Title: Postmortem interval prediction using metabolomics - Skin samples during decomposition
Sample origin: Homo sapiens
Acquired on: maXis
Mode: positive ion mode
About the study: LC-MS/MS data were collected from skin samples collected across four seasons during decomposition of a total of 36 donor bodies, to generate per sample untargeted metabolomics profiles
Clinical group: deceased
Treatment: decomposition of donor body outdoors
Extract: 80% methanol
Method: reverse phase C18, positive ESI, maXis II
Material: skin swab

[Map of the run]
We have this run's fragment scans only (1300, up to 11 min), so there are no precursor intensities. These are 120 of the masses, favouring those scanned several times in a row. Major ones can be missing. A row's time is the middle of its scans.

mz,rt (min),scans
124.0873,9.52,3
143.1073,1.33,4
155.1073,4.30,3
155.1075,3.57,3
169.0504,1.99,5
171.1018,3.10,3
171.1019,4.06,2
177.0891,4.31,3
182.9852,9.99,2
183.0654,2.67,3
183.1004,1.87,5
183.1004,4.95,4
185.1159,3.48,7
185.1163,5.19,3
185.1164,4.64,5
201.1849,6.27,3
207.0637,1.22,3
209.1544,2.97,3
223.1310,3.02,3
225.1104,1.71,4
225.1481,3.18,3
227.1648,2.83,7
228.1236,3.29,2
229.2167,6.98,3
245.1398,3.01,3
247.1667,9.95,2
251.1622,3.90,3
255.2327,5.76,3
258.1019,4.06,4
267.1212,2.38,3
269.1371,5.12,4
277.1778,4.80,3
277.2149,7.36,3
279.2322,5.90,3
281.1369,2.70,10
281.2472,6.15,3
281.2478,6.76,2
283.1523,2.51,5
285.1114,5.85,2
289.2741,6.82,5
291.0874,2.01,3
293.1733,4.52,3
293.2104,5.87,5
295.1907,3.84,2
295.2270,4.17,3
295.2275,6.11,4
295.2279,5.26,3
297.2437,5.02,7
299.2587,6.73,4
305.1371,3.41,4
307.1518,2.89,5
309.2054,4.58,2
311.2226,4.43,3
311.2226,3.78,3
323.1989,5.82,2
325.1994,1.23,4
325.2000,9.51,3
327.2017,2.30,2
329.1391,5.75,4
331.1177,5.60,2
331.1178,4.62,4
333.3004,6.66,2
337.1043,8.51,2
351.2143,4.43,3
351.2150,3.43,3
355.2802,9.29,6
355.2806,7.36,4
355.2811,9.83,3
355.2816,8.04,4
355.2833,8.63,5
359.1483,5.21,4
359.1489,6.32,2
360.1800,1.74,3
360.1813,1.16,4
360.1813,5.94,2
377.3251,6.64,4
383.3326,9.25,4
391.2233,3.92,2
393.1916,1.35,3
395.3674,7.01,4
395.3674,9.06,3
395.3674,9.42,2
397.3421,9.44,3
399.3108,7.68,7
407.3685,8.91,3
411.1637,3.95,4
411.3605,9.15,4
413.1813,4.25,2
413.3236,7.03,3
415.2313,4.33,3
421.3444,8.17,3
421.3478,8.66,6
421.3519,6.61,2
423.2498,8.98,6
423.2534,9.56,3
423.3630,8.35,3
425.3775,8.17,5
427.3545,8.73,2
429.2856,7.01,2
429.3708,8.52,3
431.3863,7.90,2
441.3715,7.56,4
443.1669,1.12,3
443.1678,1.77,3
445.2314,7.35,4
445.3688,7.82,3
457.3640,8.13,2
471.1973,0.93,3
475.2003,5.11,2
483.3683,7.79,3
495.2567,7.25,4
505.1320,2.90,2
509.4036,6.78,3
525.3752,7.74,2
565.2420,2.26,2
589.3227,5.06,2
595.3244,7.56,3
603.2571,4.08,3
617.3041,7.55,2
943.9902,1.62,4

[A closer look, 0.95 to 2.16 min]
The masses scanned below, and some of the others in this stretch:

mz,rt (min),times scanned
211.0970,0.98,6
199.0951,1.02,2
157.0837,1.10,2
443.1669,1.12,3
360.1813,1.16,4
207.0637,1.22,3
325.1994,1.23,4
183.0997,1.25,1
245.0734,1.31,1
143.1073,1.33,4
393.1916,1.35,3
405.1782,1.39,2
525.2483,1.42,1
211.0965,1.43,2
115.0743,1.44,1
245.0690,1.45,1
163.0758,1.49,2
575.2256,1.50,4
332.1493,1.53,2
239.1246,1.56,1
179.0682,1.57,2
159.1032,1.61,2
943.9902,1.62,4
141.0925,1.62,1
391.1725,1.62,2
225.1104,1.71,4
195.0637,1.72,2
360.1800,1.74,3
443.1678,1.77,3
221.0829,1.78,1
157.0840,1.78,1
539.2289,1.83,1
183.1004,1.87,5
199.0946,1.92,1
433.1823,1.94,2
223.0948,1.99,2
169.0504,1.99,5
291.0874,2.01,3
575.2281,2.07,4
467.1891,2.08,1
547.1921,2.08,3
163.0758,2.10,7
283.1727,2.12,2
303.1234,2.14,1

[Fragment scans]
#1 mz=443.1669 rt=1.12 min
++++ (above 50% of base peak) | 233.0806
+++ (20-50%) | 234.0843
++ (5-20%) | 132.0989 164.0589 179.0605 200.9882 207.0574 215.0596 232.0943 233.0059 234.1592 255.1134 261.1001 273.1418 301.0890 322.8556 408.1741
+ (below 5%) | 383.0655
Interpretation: Composition C22H28NaO8+; not identified further. A better scan would help confirm this.

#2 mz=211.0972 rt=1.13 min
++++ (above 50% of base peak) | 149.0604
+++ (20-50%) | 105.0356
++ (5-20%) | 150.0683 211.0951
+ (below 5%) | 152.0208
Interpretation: [M+H]+ of C11H14O4, probably 2-(2-Hydroxyethoxy)ethyl benzoate, O=C(OCCOCCO)c1ccccc1. Class: Benzene and substituted derivatives.
Peak formulas, by exact mass: 211.0951 C11H15O4+ (precursor) | 149.0604 C9H9O2+ (*CCOC(=O)c1ccccc1)
Chance of each structure for C11H14O4 [M+H]+: 2-(2-Hydroxyethoxy)ethyl benzoate, O=C(OCCOCCO)c1ccccc1: 0.74 | none of these: 0.26

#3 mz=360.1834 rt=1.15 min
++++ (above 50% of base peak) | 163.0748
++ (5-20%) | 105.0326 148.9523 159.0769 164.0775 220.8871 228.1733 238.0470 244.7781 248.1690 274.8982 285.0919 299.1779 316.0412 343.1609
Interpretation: Tentatively Di(propylene glycol) dibenzoate, CC(COCC(C)OC(=O)c1ccccc1)OC(=O)c1ccccc1 or a related isomer (C20H22O5, [M+NH4]+). A better scan would help confirm this.
Peak formulas, by exact mass: 228.1733 C16H22N+ | 163.0748 C10H11O2+ | 105.0326 C7H5O+
Chance of each structure for C20H22O5 [M+NH4]+: Di(propylene glycol) dibenzoate, CC(COCC(C)OC(=O)c1ccccc1)OC(=O)c1ccccc1: 0.26 | 2-(2-benzoyloxypropoxy)propyl benzoate, CC(COC(=O)c1ccccc1)OCC(C)OC(=O)c1ccccc1: 0.09 | 2-(1-benzoyloxypropan-2-yloxy)propyl benzoate, CC(COC(=O)c1ccccc1)OC(C)COC(=O)c1ccccc1: 0.08 | 3-(3-benzoyloxypropoxy)propyl benzoate, O=C(OCCCOCCCOC(=O)c1ccccc1)c1ccccc1: 0.06 | none of these: 0.51

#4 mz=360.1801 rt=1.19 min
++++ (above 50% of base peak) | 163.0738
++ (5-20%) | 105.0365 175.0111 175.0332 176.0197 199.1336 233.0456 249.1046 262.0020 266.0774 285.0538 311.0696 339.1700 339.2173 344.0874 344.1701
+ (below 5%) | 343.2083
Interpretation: Best ion formula, uncertain: C20H26NO5+. A better scan would help confirm this.
Peak formulas, by exact mass: 233.0456 C12H9O5+ | 199.1336 C11H19O3+ | 163.0738 C10H11O2+

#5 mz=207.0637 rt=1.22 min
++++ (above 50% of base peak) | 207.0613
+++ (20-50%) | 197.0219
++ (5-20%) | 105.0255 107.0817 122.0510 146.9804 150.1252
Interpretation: Best ion formula, uncertain: C9H12NaO4+. A better scan would help confirm this.

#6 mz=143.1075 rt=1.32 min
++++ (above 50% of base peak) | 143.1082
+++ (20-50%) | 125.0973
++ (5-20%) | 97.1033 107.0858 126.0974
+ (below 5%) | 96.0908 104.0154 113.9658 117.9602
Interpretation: Ion C8H15O2+, likely [M+H]+ of C8H14O2; structure open. A better scan would help confirm this.
Peak formulas, by exact mass: 143.1082 C8H15O2+ (precursor) | 125.0973 C8H13O+ (H2O lost) | 107.0858 C8H11+ (2 H2O lost)
Chance of each structure for C8H14O2 [M+H]+: gamma-Octanolactone, CCCCC1CCC(=O)O1: 0.30 | octane-2,7-dione, CC(=O)CCCCC(C)=O: 0.03 | 1,4-dimethyl-7-oxabicyclo[2.2.1]heptan-2-ol, CC12CCC(C)(O1)C(O)C2: 0.03 | none of these: 0.64

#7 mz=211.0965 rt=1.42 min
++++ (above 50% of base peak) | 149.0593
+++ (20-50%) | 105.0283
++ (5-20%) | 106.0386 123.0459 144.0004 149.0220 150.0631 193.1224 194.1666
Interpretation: Composition C11H15O4+; not identified further. A better scan would help confirm this.
Peak formulas, by exact mass: 149.0593 C9H9O2+ (C2H6O2 lost) | 149.0220 C8H5O3+ | 123.0459 C7H7O2+ (C4H8O2 lost)

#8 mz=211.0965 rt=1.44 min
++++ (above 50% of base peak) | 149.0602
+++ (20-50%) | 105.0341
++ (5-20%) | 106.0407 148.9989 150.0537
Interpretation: [M+H]+ of C11H14O4, probably 2-(2-Hydroxyethoxy)ethyl benzoate, O=C(OCCOCCO)c1ccccc1. Class: Benzene and substituted derivatives.
Peak formulas, by exact mass: 149.0602 C9H9O2+ (*CCOC(=O)c1ccccc1) | 105.0341 C7H5O+ benzoyl
Chance of each structure for C11H14O4 [M+H]+: 2-(2-Hydroxyethoxy)ethyl benzoate, O=C(OCCOCCO)c1ccccc1: 0.81 | none of these: 0.19

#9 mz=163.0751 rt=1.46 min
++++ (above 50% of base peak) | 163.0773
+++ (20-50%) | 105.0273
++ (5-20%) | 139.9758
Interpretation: Composition C10H11O2+; not identified further. A better scan would help confirm this.

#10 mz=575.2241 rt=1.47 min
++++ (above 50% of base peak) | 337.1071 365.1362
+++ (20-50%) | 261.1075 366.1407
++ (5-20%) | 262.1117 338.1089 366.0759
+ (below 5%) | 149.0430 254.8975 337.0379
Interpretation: Ion C31H36NaO9+, likely [M+Na]+ of C31H36O9; structure open.
Peak formulas, by exact mass: 261.1075 C13H18NaO4+ | 149.0430 C5H9O5+

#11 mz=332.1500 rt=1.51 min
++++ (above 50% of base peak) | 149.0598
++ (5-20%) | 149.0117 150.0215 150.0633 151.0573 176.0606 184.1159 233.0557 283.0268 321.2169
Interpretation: Ion C18H22NO5+, likely [M+NH4]+ of C18H18O5; structure open.
Peak formulas, by exact mass: 149.0598 C9H9O2+
Chance of each structure for C18H18O5 [M+NH4]+: Diethylene glycol dibenzoate, O=C(OCCOCCOC(=O)c1ccccc1)c1ccccc1: 0.38 | none of these: 0.62

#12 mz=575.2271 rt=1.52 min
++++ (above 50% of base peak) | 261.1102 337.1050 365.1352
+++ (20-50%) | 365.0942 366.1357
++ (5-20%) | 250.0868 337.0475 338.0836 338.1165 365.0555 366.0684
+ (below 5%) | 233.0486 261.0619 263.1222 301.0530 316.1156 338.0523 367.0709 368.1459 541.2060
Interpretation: Ion C31H36NaO9+, likely [M+Na]+ of C31H36O9; structure open. A better scan would help confirm this.
Peak formulas, by exact mass: 261.0619 C10H13O8+

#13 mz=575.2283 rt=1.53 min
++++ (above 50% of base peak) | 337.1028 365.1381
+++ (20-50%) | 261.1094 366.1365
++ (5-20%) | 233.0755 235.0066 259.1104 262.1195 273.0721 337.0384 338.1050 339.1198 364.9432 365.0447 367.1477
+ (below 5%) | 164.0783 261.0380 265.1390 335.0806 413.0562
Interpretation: Ion C31H36NaO9+, likely [M+Na]+ of C31H36O9; structure open. A better scan would help confirm this.
Peak formulas, by exact mass: 367.1477 C20H24NaO5+ | 337.1028 C18H18NaO5+ | 265.1390 C13H22NaO4+

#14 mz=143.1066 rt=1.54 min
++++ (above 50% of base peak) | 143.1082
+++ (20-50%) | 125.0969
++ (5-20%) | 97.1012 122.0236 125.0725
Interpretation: Ion C8H15O2+, likely [M+H]+ of C8H14O2; structure open.
Peak formulas, by exact mass: 143.1082 C8H15O2+ (precursor) | 125.0969 C8H13O+ (H2O lost) | 97.1012 C7H13+ (CH2O2 lost)
Chance of each structure for C8H14O2 [M+H]+: CCCC1CCCC(=O)O1: 0.25 | 3-methyl-4-(2-methylpropyl)oxetan-2-one, CC(C)CC1OC(=O)C1C: 0.06 | 2,4-dimethyl-5-oxohexanal, CC(=O)C(C)CC(C)C=O: 0.05 | gamma-Octanolactone, CCCCC1CCC(=O)O1: 0.05 | none of these: 0.59

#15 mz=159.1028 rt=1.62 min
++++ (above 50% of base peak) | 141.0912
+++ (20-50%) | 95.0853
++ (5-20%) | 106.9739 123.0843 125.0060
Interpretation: Ion C8H15O3+, likely [M+H]+ of C8H14O3; structure open.
Peak formulas, by exact mass: 141.0912 C8H13O2+ (H2O lost) | 95.0853 C7H11+ (CH2O2 + H2O lost)

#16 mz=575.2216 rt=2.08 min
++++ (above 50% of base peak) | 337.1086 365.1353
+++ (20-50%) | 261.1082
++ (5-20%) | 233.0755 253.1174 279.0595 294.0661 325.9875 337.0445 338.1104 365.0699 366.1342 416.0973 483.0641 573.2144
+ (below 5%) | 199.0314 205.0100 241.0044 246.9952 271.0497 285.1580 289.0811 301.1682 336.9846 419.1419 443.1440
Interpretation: Ion C31H36NaO9+, likely [M+Na]+ of C31H36O9; structure open.
Peak formulas, by exact mass: 443.1440 C25H24NaO6+ | 365.0699 C20H13O7+ | 289.0811 C17H14NaO3+ | 261.1082 C13H18NaO4+ | 253.1174 C15H18NaO2+ | 205.0100 C8H6NaO5+

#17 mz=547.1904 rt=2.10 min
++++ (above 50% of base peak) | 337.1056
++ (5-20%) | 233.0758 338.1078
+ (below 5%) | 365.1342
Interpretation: Ranked ion formulas (unconfirmed): C26H31N2O11+, score 0.09.

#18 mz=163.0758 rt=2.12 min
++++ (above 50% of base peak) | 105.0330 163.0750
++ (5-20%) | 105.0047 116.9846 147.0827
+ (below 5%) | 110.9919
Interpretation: Best ion formula, uncertain: C10H11O2+.
Peak formulas, by exact mass: 163.0750 C10H11O2+ (precursor) | 105.0330 C7H5O+ (C3H6O lost)
Chance of each structure for C10H10O2 [M+H]+: Allyl benzoate, C=CCOC(=O)c1ccccc1: 0.25 | Benzoylacetone, CC(=O)CC(=O)c1ccccc1: 0.06 | [6-(2-methoxyethenyl)cyclohexa-2,4-dien-1-ylidene]methanone, COC=CC1C=CC=CC1=C=O: 0.04 | none of these: 0.65

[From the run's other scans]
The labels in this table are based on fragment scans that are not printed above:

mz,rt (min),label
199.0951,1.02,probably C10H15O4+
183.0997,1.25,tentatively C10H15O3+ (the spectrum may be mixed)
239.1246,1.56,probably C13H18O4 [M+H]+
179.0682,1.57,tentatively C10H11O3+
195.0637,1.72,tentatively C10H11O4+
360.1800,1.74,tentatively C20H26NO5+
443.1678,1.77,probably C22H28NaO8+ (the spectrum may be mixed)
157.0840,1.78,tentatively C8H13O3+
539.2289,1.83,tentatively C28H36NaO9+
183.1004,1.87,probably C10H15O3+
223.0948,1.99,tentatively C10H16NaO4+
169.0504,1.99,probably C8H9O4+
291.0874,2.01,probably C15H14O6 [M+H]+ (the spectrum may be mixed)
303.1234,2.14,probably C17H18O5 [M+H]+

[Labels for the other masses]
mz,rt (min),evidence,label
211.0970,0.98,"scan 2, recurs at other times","likely 2-(2-Hydroxyethoxy)ethyl benzoate, C11H14O4 [M+H]+, usually a lab contaminant (perhaps background, or a peak's tail)"
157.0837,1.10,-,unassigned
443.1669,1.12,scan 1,probably C22H28NaO8+
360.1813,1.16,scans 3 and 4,"tentatively Di(propylene glycol) dibenzoate or an isomer, C20H22O5 [M+NH4]+, usually a lab contaminant"
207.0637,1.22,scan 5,tentatively C9H12NaO4+
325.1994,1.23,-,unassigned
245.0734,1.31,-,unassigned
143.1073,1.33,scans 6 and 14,probably C8H14O2 [M+H]+
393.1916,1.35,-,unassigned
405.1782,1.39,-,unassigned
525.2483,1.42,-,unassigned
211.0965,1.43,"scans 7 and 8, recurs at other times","likely 2-(2-Hydroxyethoxy)ethyl benzoate, C11H14O4 [M+H]+, usually a lab contaminant (perhaps background, or a peak's tail)"
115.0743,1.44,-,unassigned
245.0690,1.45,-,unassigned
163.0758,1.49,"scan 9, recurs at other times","probably C10H11O2+ (perhaps background, or a peak's tail)"
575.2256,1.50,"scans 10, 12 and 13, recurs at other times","probably C31H36O9 [M+Na]+ (perhaps background, or a peak's tail)"
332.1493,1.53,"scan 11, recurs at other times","probably C18H18O5 [M+NH4]+ (perhaps background, or a peak's tail)"
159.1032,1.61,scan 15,probably C8H14O3 [M+H]+
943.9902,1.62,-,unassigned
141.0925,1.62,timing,probably [M+H-H2O]+ of the molecule that gives 159.1032 (C8H14O3)
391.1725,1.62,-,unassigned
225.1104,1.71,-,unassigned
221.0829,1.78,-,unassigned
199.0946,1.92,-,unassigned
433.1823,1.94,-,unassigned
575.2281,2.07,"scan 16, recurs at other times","probably C31H36O9 [M+Na]+ (perhaps background, or a peak's tail)"
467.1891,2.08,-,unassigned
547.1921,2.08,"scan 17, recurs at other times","unassigned (perhaps background, or a peak's tail)"
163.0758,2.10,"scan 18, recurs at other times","tentatively C10H11O2+ (perhaps background, or a peak's tail)"
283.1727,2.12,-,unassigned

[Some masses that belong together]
- At 1.61 min, 2 masses probably come from one molecule, C8H14O3: 159.1032 [M+H]+ and 141.0925 [M+H-H2O]+.